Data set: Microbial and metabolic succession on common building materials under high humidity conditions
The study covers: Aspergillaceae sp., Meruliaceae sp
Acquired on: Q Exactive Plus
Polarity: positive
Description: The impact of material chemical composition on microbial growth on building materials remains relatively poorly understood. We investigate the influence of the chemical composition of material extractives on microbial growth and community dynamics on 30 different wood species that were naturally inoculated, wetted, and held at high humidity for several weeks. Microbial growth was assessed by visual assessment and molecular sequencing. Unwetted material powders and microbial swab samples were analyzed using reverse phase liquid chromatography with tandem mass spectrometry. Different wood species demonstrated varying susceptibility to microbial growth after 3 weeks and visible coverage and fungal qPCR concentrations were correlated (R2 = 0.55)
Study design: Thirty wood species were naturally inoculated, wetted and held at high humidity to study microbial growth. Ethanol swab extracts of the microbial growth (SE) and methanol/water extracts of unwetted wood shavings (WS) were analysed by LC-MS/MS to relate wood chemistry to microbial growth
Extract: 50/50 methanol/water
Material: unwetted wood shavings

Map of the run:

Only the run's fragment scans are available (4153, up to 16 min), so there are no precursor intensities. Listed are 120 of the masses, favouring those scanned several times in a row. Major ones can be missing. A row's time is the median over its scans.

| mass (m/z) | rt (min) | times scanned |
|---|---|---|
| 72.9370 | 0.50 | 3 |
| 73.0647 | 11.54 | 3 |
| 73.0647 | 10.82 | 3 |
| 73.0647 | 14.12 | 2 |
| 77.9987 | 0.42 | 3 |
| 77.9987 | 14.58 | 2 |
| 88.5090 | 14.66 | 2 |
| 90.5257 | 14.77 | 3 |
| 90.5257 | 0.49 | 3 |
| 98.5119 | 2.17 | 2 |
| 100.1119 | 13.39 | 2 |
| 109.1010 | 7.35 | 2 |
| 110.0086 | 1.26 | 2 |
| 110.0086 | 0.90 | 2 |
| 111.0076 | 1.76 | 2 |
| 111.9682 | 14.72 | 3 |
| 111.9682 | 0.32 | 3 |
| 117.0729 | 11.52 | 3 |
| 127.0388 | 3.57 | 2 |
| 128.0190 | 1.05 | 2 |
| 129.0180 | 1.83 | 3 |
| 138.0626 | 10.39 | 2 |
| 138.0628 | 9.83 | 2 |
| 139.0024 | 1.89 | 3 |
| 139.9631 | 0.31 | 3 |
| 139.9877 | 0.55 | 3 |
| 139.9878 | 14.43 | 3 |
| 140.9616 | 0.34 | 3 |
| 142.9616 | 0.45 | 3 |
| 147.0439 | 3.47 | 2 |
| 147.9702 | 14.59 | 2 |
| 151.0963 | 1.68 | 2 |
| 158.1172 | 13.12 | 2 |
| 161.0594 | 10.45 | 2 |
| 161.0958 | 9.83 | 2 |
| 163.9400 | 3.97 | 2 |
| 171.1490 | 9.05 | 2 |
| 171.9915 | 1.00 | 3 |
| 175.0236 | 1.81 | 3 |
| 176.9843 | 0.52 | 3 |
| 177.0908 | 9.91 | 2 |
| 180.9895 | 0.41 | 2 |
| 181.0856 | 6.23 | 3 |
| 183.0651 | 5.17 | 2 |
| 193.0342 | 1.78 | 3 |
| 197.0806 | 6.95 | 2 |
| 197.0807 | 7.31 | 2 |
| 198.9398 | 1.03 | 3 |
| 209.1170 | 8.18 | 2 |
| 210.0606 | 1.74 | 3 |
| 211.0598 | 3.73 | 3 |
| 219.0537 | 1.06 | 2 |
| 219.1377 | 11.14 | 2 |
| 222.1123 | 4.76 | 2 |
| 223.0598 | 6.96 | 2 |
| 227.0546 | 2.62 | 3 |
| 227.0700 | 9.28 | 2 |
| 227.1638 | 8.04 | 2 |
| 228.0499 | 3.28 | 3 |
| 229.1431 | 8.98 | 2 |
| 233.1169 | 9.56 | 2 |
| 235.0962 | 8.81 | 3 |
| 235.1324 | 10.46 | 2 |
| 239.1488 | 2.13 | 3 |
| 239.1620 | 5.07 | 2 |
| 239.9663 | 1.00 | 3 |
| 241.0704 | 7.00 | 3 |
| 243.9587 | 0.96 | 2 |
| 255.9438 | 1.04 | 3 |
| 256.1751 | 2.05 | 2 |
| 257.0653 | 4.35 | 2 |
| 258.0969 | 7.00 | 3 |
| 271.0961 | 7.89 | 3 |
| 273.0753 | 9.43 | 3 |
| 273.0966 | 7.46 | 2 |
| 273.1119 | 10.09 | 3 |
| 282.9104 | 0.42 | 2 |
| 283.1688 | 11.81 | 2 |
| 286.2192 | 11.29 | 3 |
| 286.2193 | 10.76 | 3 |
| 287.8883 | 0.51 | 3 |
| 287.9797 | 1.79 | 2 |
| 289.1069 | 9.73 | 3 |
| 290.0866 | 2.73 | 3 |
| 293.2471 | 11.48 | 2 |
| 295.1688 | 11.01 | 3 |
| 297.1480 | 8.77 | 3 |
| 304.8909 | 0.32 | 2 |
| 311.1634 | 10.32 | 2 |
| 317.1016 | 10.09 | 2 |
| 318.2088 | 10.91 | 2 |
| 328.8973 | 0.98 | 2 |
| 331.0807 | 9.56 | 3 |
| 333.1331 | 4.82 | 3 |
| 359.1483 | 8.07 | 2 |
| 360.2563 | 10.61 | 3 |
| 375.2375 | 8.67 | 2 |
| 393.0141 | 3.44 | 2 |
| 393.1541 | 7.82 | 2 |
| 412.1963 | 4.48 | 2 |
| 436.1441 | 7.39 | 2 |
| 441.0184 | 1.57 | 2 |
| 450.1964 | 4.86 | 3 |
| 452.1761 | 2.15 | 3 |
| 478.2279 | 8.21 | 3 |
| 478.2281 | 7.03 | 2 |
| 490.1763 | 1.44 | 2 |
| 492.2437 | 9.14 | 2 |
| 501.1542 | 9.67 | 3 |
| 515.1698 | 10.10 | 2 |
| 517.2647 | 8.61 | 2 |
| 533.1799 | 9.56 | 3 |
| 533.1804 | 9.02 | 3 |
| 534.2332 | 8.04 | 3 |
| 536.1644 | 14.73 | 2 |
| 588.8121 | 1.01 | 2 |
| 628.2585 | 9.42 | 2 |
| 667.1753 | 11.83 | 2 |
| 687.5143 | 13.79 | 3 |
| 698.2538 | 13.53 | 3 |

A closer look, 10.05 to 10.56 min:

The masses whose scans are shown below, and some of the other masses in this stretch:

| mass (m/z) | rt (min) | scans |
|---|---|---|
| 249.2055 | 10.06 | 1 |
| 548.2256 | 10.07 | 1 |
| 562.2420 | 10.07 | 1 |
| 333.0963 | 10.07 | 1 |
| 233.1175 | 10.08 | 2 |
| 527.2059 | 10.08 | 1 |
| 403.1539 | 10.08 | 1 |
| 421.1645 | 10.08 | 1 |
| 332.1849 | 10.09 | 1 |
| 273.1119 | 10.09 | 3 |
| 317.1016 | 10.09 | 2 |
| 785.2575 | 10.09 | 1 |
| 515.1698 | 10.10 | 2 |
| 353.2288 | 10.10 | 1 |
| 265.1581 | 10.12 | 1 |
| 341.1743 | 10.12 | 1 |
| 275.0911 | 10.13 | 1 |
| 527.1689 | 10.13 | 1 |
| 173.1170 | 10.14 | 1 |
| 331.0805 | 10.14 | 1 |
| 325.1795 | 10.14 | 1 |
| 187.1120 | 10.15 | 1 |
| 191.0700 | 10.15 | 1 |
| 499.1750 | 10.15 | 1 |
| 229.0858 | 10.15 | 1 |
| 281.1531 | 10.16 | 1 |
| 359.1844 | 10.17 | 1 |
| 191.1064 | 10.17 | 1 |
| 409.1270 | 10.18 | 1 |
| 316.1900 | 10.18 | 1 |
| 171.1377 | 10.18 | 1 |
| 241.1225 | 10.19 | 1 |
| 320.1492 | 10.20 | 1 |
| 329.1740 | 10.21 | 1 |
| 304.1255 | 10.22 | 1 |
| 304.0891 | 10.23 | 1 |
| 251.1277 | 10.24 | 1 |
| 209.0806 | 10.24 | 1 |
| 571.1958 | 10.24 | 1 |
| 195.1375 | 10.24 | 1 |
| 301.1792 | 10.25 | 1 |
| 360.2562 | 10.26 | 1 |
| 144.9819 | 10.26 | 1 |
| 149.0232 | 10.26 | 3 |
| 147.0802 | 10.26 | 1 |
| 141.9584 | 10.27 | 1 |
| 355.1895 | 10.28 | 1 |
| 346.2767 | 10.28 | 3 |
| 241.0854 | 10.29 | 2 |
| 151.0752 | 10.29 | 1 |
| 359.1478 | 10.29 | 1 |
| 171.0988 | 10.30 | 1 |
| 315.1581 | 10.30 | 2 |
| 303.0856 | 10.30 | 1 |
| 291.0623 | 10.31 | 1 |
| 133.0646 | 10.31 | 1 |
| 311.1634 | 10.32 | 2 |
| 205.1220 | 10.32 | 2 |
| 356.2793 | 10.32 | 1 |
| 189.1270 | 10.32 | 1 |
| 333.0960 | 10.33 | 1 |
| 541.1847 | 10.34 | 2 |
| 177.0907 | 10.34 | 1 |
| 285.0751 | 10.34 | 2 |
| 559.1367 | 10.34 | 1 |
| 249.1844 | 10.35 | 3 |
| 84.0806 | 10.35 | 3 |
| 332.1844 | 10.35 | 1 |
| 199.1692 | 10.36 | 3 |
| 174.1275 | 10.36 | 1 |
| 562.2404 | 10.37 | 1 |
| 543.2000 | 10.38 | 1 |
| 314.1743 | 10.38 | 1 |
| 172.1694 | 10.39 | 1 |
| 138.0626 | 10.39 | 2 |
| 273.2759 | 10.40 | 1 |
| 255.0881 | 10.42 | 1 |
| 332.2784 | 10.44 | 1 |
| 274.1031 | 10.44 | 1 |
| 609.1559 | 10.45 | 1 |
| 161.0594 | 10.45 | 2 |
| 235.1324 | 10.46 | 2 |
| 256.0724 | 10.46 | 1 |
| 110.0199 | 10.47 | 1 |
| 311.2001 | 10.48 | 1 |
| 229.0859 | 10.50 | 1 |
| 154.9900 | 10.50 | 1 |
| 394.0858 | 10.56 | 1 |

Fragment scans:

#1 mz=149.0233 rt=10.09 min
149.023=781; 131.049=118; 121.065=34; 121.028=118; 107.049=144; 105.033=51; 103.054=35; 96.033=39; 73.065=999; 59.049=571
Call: The ion is C8H5O3+. May be an in-source fragment. Much of the strong signal is not assigned to this ion.

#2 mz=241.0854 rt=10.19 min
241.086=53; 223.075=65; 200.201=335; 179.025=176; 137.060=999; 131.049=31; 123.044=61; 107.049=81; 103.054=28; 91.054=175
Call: [M+H]+ of C15H12O3, probably Phenoxodiol, Oc1ccc(C2=Cc3ccc(O)cc3OC2)cc1. Likely class: Isoflavonoids.
Fragment ions:
  91.054 = C7H7+ benzyl/tropylium
  107.049 = C7H7O+
  123.044 = C7H7O2+
  137.060 = C8H9O2+
  223.075 = C15H11O2+ (loss of H2O)
  241.086 = C15H13O3+ (precursor)
Ranked candidates for C15H12O3 [M+H]+:
  0.89 Phenoxodiol, Oc1ccc(C2=Cc3ccc(O)cc3OC2)cc1
  0.11 none of these

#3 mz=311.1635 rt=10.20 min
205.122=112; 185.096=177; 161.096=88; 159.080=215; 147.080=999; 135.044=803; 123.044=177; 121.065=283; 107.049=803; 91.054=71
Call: The ion is C20H23O3+.
Fragment ions:
  91.054 = C7H7+
  107.049 = C7H7O+
  121.065 = C8H9O+
  123.044 = C7H7O2+
  135.044 = C8H7O2+
  147.080 = C10H11O+
  159.080 = C11H11O+
  161.096 = C11H13O+
  185.096 = C13H13O+
  205.122 = C13H17O2+

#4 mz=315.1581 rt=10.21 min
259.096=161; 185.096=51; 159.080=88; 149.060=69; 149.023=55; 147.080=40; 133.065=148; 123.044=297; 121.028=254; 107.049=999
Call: The ion is C19H23O4+.
Fragment ions:
  107.049 = C7H7O+
  121.028 = C7H5O2+
  123.044 = C7H7O2+
  133.065 = C9H9O+
  149.023 = C8H5O3+
  149.060 = C9H9O2+
  159.080 = C11H11O+
  185.096 = C13H13O+
  259.096 = C15H15O4+ (loss of C4H8)

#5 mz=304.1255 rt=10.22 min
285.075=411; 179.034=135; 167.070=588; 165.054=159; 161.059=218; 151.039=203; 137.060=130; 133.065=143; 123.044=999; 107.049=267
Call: By mass alone: 123.044 C7H7O2+, 107.049 C7H7O+.

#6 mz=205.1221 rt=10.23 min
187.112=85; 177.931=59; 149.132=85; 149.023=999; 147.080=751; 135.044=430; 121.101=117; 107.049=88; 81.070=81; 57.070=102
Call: The ion is C13H17O2+. This scan alone may not settle the call.
Fragment ions:
  57.070 = C4H9+
  81.070 = C6H9+
  107.049 = C7H7O+ (loss of C6H10O)
  121.101 = C9H13+ (loss of C4H4O2)
  135.044 = C8H7O2+ (loss of C5H10)
  147.080 = C10H11O+ (loss of C3H6O)
  149.132 = C11H17+ (loss of C2O2)
  187.112 = C13H15O+ (loss of H2O)

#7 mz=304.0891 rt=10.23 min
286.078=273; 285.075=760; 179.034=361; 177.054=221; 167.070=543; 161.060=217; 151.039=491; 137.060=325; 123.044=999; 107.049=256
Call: Ion formula probably C16H15O6+. The selected precursor is its M+1 isotope peak.

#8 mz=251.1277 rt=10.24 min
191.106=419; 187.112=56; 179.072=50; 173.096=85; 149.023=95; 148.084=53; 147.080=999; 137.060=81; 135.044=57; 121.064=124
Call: C14H19O4+; most likely C14H18O4 as [M+H]+. No structure assigned.
Fragment ions:
  121.064 = C8H9O+
  135.044 = C8H7O2+
  137.060 = C8H9O2+
  147.080 = C10H11O+
  149.023 = C8H5O3+
  173.096 = C12H13O+ (loss of C2H6O3)
  187.112 = C13H15O+ (loss of CH2O2 + H2O)
  191.106 = C12H15O2+ (loss of C2H4O2)

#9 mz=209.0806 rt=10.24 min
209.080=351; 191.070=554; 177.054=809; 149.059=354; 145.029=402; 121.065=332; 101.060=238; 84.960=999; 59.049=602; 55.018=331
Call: The ion is C11H13O4+.
Fragment ions:
  55.018 = C3H3O+
  59.049 = C3H7O+
  101.060 = C5H9O2+
  121.065 = C8H9O+ (loss of C3H4O3)
  145.029 = C9H5O2+
  149.059 = C9H9O2+ (loss of C2H4O2)
  177.054 = C10H9O3+ (loss of CH4O)
  191.070 = C11H11O3+ (loss of H2O)
  209.080 = C11H13O4+ (precursor)
Ranked candidates for C11H12O4 [M+H]+:
  0.19 Sinapaldehyde, COc1cc(C=CC=O)cc(OC)c1O
  0.06 Methyl ferulate, COC(=O)C=Cc1ccc(O)c(OC)c1
  0.75 none of these

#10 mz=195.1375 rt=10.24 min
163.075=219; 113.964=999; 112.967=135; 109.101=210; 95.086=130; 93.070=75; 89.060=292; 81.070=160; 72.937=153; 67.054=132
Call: C12H19O2+; most likely C12H18O2 as [M+H]+. No structure assigned. Much of the strong signal is not assigned to this ion.

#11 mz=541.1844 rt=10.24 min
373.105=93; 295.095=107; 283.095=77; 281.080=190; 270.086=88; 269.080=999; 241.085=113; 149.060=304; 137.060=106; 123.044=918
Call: Ion formula probably C32H29O8+.
Fragment ions:
  123.044 = C7H7O2+
  137.060 = C8H9O2+
  149.060 = C9H9O2+
  241.085 = C15H13O3+
  269.080 = C16H13O4+
  281.080 = C17H13O4+
  283.095 = C17H15O4+
  295.095 = C18H15O4+
  373.105 = C23H17O5+
Ranked candidates for C32H28O8 [M+H]+:
  0.14 COc1ccc2c(c1)OCC(c1cc(-c3oc4cc(OC)ccc4c3Cc3ccc(O)cc3O)c(O)cc1O)C2
  0.11 COc1ccc(C2=C(c3cc(C4COc5cc(O)ccc5C4)c(O)cc3OC)Cc3ccc(O)cc3O2)c(O)c1
  0.04 COc1ccc2c(c1)OCC(c1cc(Cc3c(-c4ccc(O)cc4O)oc4cc(OC)ccc34)c(O)cc1O)C2
  0.71 none of these

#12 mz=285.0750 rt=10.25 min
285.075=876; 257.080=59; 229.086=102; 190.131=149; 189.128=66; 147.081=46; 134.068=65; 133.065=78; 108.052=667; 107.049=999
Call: Ion formula probably C16H13O5+.
Fragment ions:
  107.049 = C7H7O+
  133.065 = C9H9O+
  229.086 = C14H13O3+ (loss of C2O2)
  257.080 = C15H13O4+ (loss of CO)
  285.075 = C16H13O5+ (precursor)

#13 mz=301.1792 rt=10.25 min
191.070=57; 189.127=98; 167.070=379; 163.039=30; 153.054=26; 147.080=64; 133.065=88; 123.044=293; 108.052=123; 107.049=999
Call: Tentatively Centrolobol, Oc1ccc(CCCCC(O)CCc2ccc(O)cc2)cc1 (C19H24O3, [M+H]+).
Fragment ions:
  107.049 = C7H7O+
  123.044 = C7H7O2+
  133.065 = C9H9O+
  147.080 = C10H11O+
  167.070 = C9H11O3+
  189.127 = C13H17O+
  191.070 = C11H11O3+
Ranked candidates for C19H24O3 [M+H]+:
  0.55 Centrolobol, Oc1ccc(CCCCC(O)CCc2ccc(O)cc2)cc1
  0.05 4-[6-(4-hydroxyphenyl)-4-methylhexyl]benzene-1,2-diol, CC(CCCc1ccc(O)c(O)c1)CCc1ccc(O)cc1
  0.40 none of these

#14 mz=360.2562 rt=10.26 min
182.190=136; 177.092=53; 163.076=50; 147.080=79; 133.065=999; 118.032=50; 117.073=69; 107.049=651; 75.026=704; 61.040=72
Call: Ion formula probably C19H38NO3S+. This scan alone may not settle the call.
Fragment ions:
  75.026 = C3H7S+
  107.049 = C7H7O+
  117.073 = C6H13S+
  118.032 = C4H8NOS+
  133.065 = C9H9O+
  147.080 = C10H11O+
  177.092 = C11H13O2+
  182.190 = C12H24N+

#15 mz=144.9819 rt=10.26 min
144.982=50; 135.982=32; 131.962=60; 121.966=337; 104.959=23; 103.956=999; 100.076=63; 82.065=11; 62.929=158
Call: Likely inorganic or metal-containing ion.

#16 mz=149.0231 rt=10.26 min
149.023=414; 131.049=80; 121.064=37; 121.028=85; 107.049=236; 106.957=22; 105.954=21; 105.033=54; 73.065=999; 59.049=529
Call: The ion is C8H5O3+. May be an in-source fragment. Much of the strong signal is not assigned to this ion.

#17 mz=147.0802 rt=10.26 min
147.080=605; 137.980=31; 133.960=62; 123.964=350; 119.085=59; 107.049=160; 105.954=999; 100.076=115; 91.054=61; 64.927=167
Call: Ion formula probably C10H11O+. Much of the strong signal is not assigned to this ion.

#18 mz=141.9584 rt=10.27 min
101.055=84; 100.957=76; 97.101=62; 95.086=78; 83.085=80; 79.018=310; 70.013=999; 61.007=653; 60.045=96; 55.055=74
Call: Unknown.

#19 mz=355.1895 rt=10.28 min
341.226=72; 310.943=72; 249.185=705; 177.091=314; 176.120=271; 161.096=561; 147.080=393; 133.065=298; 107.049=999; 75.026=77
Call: The ion is C22H27O4+.
Fragment ions:
  107.049 = C7H7O+
  133.065 = C9H9O+
  147.080 = C10H11O+
  161.096 = C11H13O+
  176.120 = C12H16O+•
  177.091 = C11H13O2+

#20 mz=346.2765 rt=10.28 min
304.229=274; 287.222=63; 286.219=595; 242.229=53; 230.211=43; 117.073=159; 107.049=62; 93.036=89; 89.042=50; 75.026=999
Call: Ion formula probably C19H40NO2S+. Another ion of the same compound would help confirm this.
Fragment ions:
  75.026 = C3H7S+
  89.042 = C4H9S+
  93.036 = C3H9OS+
  107.049 = C7H7O+
  117.073 = C6H13S+
  230.211 = C13H28NO2+
  286.219 = C16H32NOS+ (loss of C3H8O)
  304.229 = C16H34NO2S+ (loss of C3H6)

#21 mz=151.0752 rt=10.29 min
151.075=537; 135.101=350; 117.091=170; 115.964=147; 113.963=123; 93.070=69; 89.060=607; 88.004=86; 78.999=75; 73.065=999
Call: The ion is C9H11O2+.

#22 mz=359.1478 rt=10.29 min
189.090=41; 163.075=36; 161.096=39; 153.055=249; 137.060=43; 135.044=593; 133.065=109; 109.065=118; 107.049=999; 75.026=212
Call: Ion formula probably C20H23O6+.
Fragment ions:
  107.049 = C7H7O+
  109.065 = C7H9O+
  133.065 = C9H9O+
  135.044 = C8H7O2+
  137.060 = C8H9O2+
  153.055 = C8H9O3+
  189.090 = C12H13O2+

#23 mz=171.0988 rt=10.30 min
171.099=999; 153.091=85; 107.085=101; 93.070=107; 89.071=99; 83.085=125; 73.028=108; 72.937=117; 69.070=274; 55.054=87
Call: C7H16NaO3+; most likely C7H16O3 as [M+Na]+. No structure assigned. Likely class: Organooxygen compounds. Another ion of the same compound would help confirm this.
Fragment ions:
  55.054 = C4H7+
  69.070 = C5H9+
  73.028 = C3H5O2+
  83.085 = C6H11+
  93.070 = C7H9+
  171.099 = C7H16NaO3+ (precursor)

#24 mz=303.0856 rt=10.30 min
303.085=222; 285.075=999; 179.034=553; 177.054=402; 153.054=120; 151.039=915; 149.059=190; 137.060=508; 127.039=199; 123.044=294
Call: C16H15O6+; most likely C16H14O6 as [M+H]+. No structure assigned.
Fragment ions:
  123.044 = C7H7O2+
  127.039 = C6H7O3+
  137.060 = C8H9O2+
  149.059 = C9H9O2+
  151.039 = C8H7O3+
  153.054 = C8H9O3+
  177.054 = C10H9O3+
  179.034 = C9H7O4+
  285.075 = C16H13O5+ (loss of H2O)
  303.085 = C16H15O6+ (precursor)
Ranked candidates for C16H14O6 [M+H]+:
  0.14 ferreirin, COc1ccc(C2COc3cc(O)cc(O)c3C2=O)c(O)c1
  0.86 none of these

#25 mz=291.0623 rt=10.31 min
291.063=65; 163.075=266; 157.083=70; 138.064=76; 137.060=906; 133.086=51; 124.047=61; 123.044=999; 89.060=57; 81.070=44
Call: Ion formula probably C16H12NaO4+. Another ion of the same compound would help confirm this.
Fragment ions:
  123.044 = C7H7O2+
  137.060 = C8H9O2+
  291.063 = C16H12NaO4+ (precursor)

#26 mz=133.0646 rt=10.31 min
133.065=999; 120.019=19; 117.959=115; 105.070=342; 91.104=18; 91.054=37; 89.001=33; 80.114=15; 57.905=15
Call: The ion is C9H9O+.
Fragment ions:
  91.054 = C7H7+ (loss of C2H2O)
  105.070 = C8H9+ (loss of CO)
  133.065 = C9H9O+ (precursor)

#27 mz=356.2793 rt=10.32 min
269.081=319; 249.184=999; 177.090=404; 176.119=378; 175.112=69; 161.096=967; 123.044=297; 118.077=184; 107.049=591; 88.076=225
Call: Ion formula probably C20H38NO4+.
Fragment ions:
  107.049 = C7H7O+
  118.077 = C9H10+•
  123.044 = C7H7O2+
  161.096 = C11H13O+
  175.112 = C12H15O+
  176.119 = C12H16O+•
  177.090 = C11H13O2+

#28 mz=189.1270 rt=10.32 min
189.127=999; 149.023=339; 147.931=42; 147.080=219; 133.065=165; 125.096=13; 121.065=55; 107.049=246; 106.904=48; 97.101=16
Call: C13H17O+; most likely C13H16O as [M+H]+. No structure assigned.
Fragment ions:
  97.101 = C7H13+ (loss of C6H4O)
  107.049 = C7H7O+ (loss of C6H10)
  121.065 = C8H9O+ (loss of C5H8)
  133.065 = C9H9O+ (loss of C4H8)
  147.080 = C10H11O+ (loss of C3H6)
  189.127 = C13H17O+ (precursor)

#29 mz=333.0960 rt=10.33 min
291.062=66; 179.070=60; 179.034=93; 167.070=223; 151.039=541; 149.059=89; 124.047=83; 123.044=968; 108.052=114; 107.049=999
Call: C17H17O7+; most likely C17H16O7 as [M+H]+. No structure assigned.
Fragment ions:
  107.049 = C7H7O+
  123.044 = C7H7O2+
  149.059 = C9H9O2+
  151.039 = C8H7O3+
  167.070 = C9H11O3+
  179.034 = C9H7O4+
  179.070 = C10H11O3+

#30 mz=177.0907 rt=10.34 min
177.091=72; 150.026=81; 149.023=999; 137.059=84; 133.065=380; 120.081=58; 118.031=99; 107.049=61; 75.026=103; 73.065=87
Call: Ion formula probably C11H13O2+. Much of the strong signal is not assigned to this ion.

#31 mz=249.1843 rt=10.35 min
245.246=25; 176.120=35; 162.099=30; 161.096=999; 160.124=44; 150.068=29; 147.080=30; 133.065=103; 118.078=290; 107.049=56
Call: The ion is C16H25O2+. May be an in-source fragment.
Fragment ions:
  107.049 = C7H7O+
  118.078 = C9H10+•
  133.065 = C9H9O+
  161.096 = C11H13O+ (loss of C5H12O)

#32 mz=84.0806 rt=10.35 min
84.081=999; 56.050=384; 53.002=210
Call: The ion is C5H10N+.
Fragment ions:
  56.050 = C3H6N+ (loss of C2H4)
  84.081 = C5H10N+ (precursor)
Ranked candidates for C5H11NO [M+H-H2O]+:
  0.20 Isovaleramide, CC(C)CC(N)=O
  0.05 N-Butylformamide, CCCCNC=O
  0.75 none of these

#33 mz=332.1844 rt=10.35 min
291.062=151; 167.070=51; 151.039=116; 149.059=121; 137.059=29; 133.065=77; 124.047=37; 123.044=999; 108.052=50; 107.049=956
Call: C19H26NO4+; most likely C19H22O4 as [M+NH4]+. No structure assigned. Likely class: Diarylheptanoids.
Fragment ions:
  107.049 = C7H7O+
  123.044 = C7H7O2+
  133.065 = C9H9O+
  149.059 = C9H9O2+
  151.039 = C8H7O3+
  167.070 = C9H11O3+
Ranked candidates for C19H22O4 [M+NH4]+:
  0.13 7-(3,4-dihydroxyphenyl)-1-(4-hydroxyphenyl)heptan-3-one, O=C(CCCCc1ccc(O)c(O)c1)CCc1ccc(O)cc1
  0.11 Oc1ccc(C=CCCC(O)CCc2ccc(O)c(O)c2)cc1
  0.76 none of these

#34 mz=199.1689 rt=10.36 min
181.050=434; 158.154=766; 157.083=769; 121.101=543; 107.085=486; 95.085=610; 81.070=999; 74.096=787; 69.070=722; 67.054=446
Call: C12H23O2+; most likely C12H22O2 as [M+H]+. No structure assigned.
Fragment ions:
  67.054 = C5H7+
  69.070 = C5H9+
  81.070 = C6H9+
  95.085 = C7H11+
  107.085 = C8H11+
  121.101 = C9H13+

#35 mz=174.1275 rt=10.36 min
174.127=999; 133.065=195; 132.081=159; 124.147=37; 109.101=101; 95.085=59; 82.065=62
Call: The ion is C12H16N+.
Fragment ions:
  82.065 = C5H8N+ (loss of C7H8)
  95.085 = C7H11+ (loss of C5H5N)
  109.101 = C8H13+ (loss of C4H3N)
  132.081 = C9H10N+ (loss of C3H6)
  174.127 = C12H16N+ (precursor)

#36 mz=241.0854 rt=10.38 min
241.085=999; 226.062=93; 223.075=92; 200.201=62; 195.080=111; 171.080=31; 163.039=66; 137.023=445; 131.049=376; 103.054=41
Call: [M+H]+ of C15H12O3; probably 7-Hydroxyflavanone, O=C1CC(c2ccccc2)Oc2cc(O)ccc21 or a near isomer. Likely class: Flavonoids.
Fragment ions:
  103.054 = C8H7+
  131.049 = C9H7O+
  137.023 = C7H5O3+
  163.039 = C9H7O3+ (loss of C6H6)
  171.080 = C12H11O+ (loss of C3H2O2)
  195.080 = C14H11O+ (loss of CH2O2)
  223.075 = C15H11O2+ (loss of H2O)
  226.062 = C14H10O3+•
  241.085 = C15H13O3+ (precursor)
Ranked candidates for C15H12O3 [M+H]+:
  0.28 7-Hydroxyflavanone, O=C1CC(c2ccccc2)Oc2cc(O)ccc21
  0.12 6-Hydroxyflavanone, O=C1CC(c2ccccc2)Oc2ccc(O)cc21
  0.08 2',4'-Dihydroxychalcone, O=C(C=Cc1ccccc1)c1ccc(O)cc1O
  0.52 none of these

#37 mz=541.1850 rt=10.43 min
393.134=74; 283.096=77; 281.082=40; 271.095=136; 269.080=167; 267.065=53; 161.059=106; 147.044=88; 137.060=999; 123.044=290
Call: C32H29O8+; most likely C32H28O8 as [M+H]+. No structure assigned.
Fragment ions:
  123.044 = C7H7O2+
  137.060 = C8H9O2+
  147.044 = C9H7O2+
  161.059 = C10H9O2+
  267.065 = C16H11O4+
  269.080 = C16H13O4+
  271.095 = C16H15O4+
  281.082 = C17H13O4+
  283.096 = C17H15O4+
  393.134 = C23H21O6+

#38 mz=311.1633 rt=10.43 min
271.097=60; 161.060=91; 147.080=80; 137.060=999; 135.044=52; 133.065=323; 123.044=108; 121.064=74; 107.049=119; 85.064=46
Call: The ion is C20H23O3+.
Fragment ions:
  85.064 = C5H9O+
  107.049 = C7H7O+
  121.064 = C8H9O+
  123.044 = C7H7O2+
  133.065 = C9H9O+
  135.044 = C8H7O2+
  137.060 = C8H9O2+
  147.080 = C10H11O+
  161.060 = C10H9O2+

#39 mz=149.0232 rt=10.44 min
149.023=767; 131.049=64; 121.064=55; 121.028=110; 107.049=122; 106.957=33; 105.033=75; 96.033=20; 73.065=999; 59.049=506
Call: The ion is C8H5O3+. May be an in-source fragment. Much of the strong signal is not assigned to this ion.

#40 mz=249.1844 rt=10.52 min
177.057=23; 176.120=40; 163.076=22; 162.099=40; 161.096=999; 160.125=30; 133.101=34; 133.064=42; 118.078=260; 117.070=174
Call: The ion is C16H25O2+. May be an in-source fragment.
Fragment ions:
  117.070 = C9H9+
  118.078 = C9H10+•
  133.064 = C9H9O+
  161.096 = C11H13O+ (loss of C5H12O)

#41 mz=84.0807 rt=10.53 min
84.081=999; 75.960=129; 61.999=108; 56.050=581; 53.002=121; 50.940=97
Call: C5H10N+; most likely C5H9N as [M+H]+. No structure assigned.
Fragment ions:
  56.050 = C3H6N+ (loss of C2H4)
  84.081 = C5H10N+ (precursor)
Ranked candidates for C5H9N [M+H]+:
  0.18 Pentanenitrile, CCCCC#N
  0.07 2-Methylbutyronitrile, CCC(C)C#N
  0.05 1-methyl-1-azaspiro[2.2]pentane, CN1CC12CC2
  0.70 none of these

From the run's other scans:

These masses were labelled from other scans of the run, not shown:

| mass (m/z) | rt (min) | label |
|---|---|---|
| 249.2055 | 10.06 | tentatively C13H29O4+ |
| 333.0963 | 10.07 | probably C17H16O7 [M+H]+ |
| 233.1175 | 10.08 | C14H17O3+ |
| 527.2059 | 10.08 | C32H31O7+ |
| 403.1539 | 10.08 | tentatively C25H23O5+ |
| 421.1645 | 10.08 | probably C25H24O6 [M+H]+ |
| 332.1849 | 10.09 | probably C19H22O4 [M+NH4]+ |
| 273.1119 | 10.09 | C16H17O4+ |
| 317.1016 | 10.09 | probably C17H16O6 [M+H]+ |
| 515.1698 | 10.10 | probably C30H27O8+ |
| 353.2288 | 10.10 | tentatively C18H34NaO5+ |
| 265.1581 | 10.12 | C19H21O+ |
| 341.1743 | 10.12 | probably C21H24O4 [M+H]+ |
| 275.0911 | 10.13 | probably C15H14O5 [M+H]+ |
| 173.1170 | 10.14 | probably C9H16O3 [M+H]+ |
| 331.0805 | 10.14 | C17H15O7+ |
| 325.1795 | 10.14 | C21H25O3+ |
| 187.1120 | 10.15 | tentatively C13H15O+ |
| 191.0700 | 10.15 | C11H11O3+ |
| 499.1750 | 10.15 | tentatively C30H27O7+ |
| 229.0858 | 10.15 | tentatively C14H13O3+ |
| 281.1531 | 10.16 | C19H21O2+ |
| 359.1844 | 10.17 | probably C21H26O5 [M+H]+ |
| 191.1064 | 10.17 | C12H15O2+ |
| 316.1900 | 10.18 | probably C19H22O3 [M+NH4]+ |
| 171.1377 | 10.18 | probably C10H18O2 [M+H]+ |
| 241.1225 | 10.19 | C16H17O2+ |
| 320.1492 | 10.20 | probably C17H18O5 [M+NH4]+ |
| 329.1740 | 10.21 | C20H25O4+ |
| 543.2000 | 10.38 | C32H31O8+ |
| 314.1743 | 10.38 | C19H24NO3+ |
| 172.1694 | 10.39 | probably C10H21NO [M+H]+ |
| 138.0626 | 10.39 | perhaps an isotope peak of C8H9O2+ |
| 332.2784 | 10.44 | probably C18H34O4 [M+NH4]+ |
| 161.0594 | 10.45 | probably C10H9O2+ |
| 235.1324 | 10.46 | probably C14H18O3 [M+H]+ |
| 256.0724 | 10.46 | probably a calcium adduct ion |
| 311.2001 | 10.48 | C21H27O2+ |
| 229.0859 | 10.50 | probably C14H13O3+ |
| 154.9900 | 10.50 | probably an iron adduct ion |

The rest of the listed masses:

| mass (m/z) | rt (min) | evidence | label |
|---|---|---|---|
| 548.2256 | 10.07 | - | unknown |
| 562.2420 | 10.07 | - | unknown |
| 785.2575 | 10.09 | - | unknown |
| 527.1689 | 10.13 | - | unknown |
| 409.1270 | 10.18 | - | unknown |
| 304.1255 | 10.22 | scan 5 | unknown |
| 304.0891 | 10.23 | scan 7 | perhaps an isotope peak of C16H15O6+ |
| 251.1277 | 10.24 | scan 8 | probably C14H18O4 [M+H]+ |
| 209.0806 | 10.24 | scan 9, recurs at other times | C11H13O4+ (perhaps background, or a peak's tail) |
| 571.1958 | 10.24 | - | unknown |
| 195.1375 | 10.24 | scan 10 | probably C12H18O2 [M+H]+ (the spectrum may be mixed) |
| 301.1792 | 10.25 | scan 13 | tentatively Centrolobol, C19H24O3 [M+H]+ |
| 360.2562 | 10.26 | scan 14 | tentatively C19H38NO3S+ |
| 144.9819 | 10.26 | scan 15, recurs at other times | probably an inorganic or metal-containing ion (perhaps background, or a peak's tail) |
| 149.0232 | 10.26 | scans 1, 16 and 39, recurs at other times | probably C8H5O3+ (the spectrum may be mixed) (perhaps background, or a peak's tail) |
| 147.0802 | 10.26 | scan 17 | tentatively C10H11O+ (the spectrum may be mixed) |
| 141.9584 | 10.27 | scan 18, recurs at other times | unknown (perhaps background, or a peak's tail) |
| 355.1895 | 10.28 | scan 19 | C22H27O4+ |
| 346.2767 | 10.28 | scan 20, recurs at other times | tentatively C19H40NO2S+ (perhaps background, or a peak's tail) |
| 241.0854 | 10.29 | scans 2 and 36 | likely Phenoxodiol, C15H12O3 [M+H]+ |
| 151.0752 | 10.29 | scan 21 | probably C9H11O2+ |
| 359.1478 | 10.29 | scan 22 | tentatively C20H23O6+ |
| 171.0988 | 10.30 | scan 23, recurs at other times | probably C7H16O3 [M+Na]+ (perhaps background, or a peak's tail) |
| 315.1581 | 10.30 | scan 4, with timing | probably [M+H]+ of the molecule that gives 332.1844 (C19H22O4) |
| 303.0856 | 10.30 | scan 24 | probably C16H14O6 [M+H]+ |
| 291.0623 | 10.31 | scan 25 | tentatively C16H12NaO4+ |
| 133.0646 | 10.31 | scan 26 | C9H9O+ |
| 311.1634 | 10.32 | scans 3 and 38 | C20H23O3+ |
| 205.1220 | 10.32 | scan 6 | probably C13H17O2+ |
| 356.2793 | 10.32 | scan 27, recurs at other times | tentatively C20H38NO4+ (perhaps background, or a peak's tail) |
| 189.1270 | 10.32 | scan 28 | probably C13H16O [M+H]+ |
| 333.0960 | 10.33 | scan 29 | probably C17H16O7 [M+H]+ |
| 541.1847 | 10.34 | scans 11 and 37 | probably C32H28O8 [M+H]+ |
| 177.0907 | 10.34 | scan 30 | tentatively C11H13O2+ (the spectrum may be mixed) |
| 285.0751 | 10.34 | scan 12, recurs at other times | tentatively C16H13O5+ (perhaps background, or a peak's tail) |
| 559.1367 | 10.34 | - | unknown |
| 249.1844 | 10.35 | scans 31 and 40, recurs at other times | C16H25O2+ (perhaps background, or a peak's tail) |
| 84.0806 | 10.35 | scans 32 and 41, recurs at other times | probably C5H9N [M+H]+ (perhaps background, or a peak's tail) |
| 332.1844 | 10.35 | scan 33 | probably C19H22O4 [M+NH4]+ |
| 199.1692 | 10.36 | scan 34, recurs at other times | probably C12H22O2 [M+H]+ (perhaps background, or a peak's tail) |
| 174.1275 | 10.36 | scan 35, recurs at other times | C12H16N+ (perhaps background, or a peak's tail) |
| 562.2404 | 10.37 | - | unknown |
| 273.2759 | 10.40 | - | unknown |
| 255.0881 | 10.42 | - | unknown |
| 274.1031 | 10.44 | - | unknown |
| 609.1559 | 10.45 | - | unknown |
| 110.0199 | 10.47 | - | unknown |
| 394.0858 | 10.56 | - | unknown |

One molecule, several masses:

- At 10.35 min, 2 masses probably come from one molecule, C19H22O4: 332.1844 [M+NH4]+ and 315.1581 [M+H]+.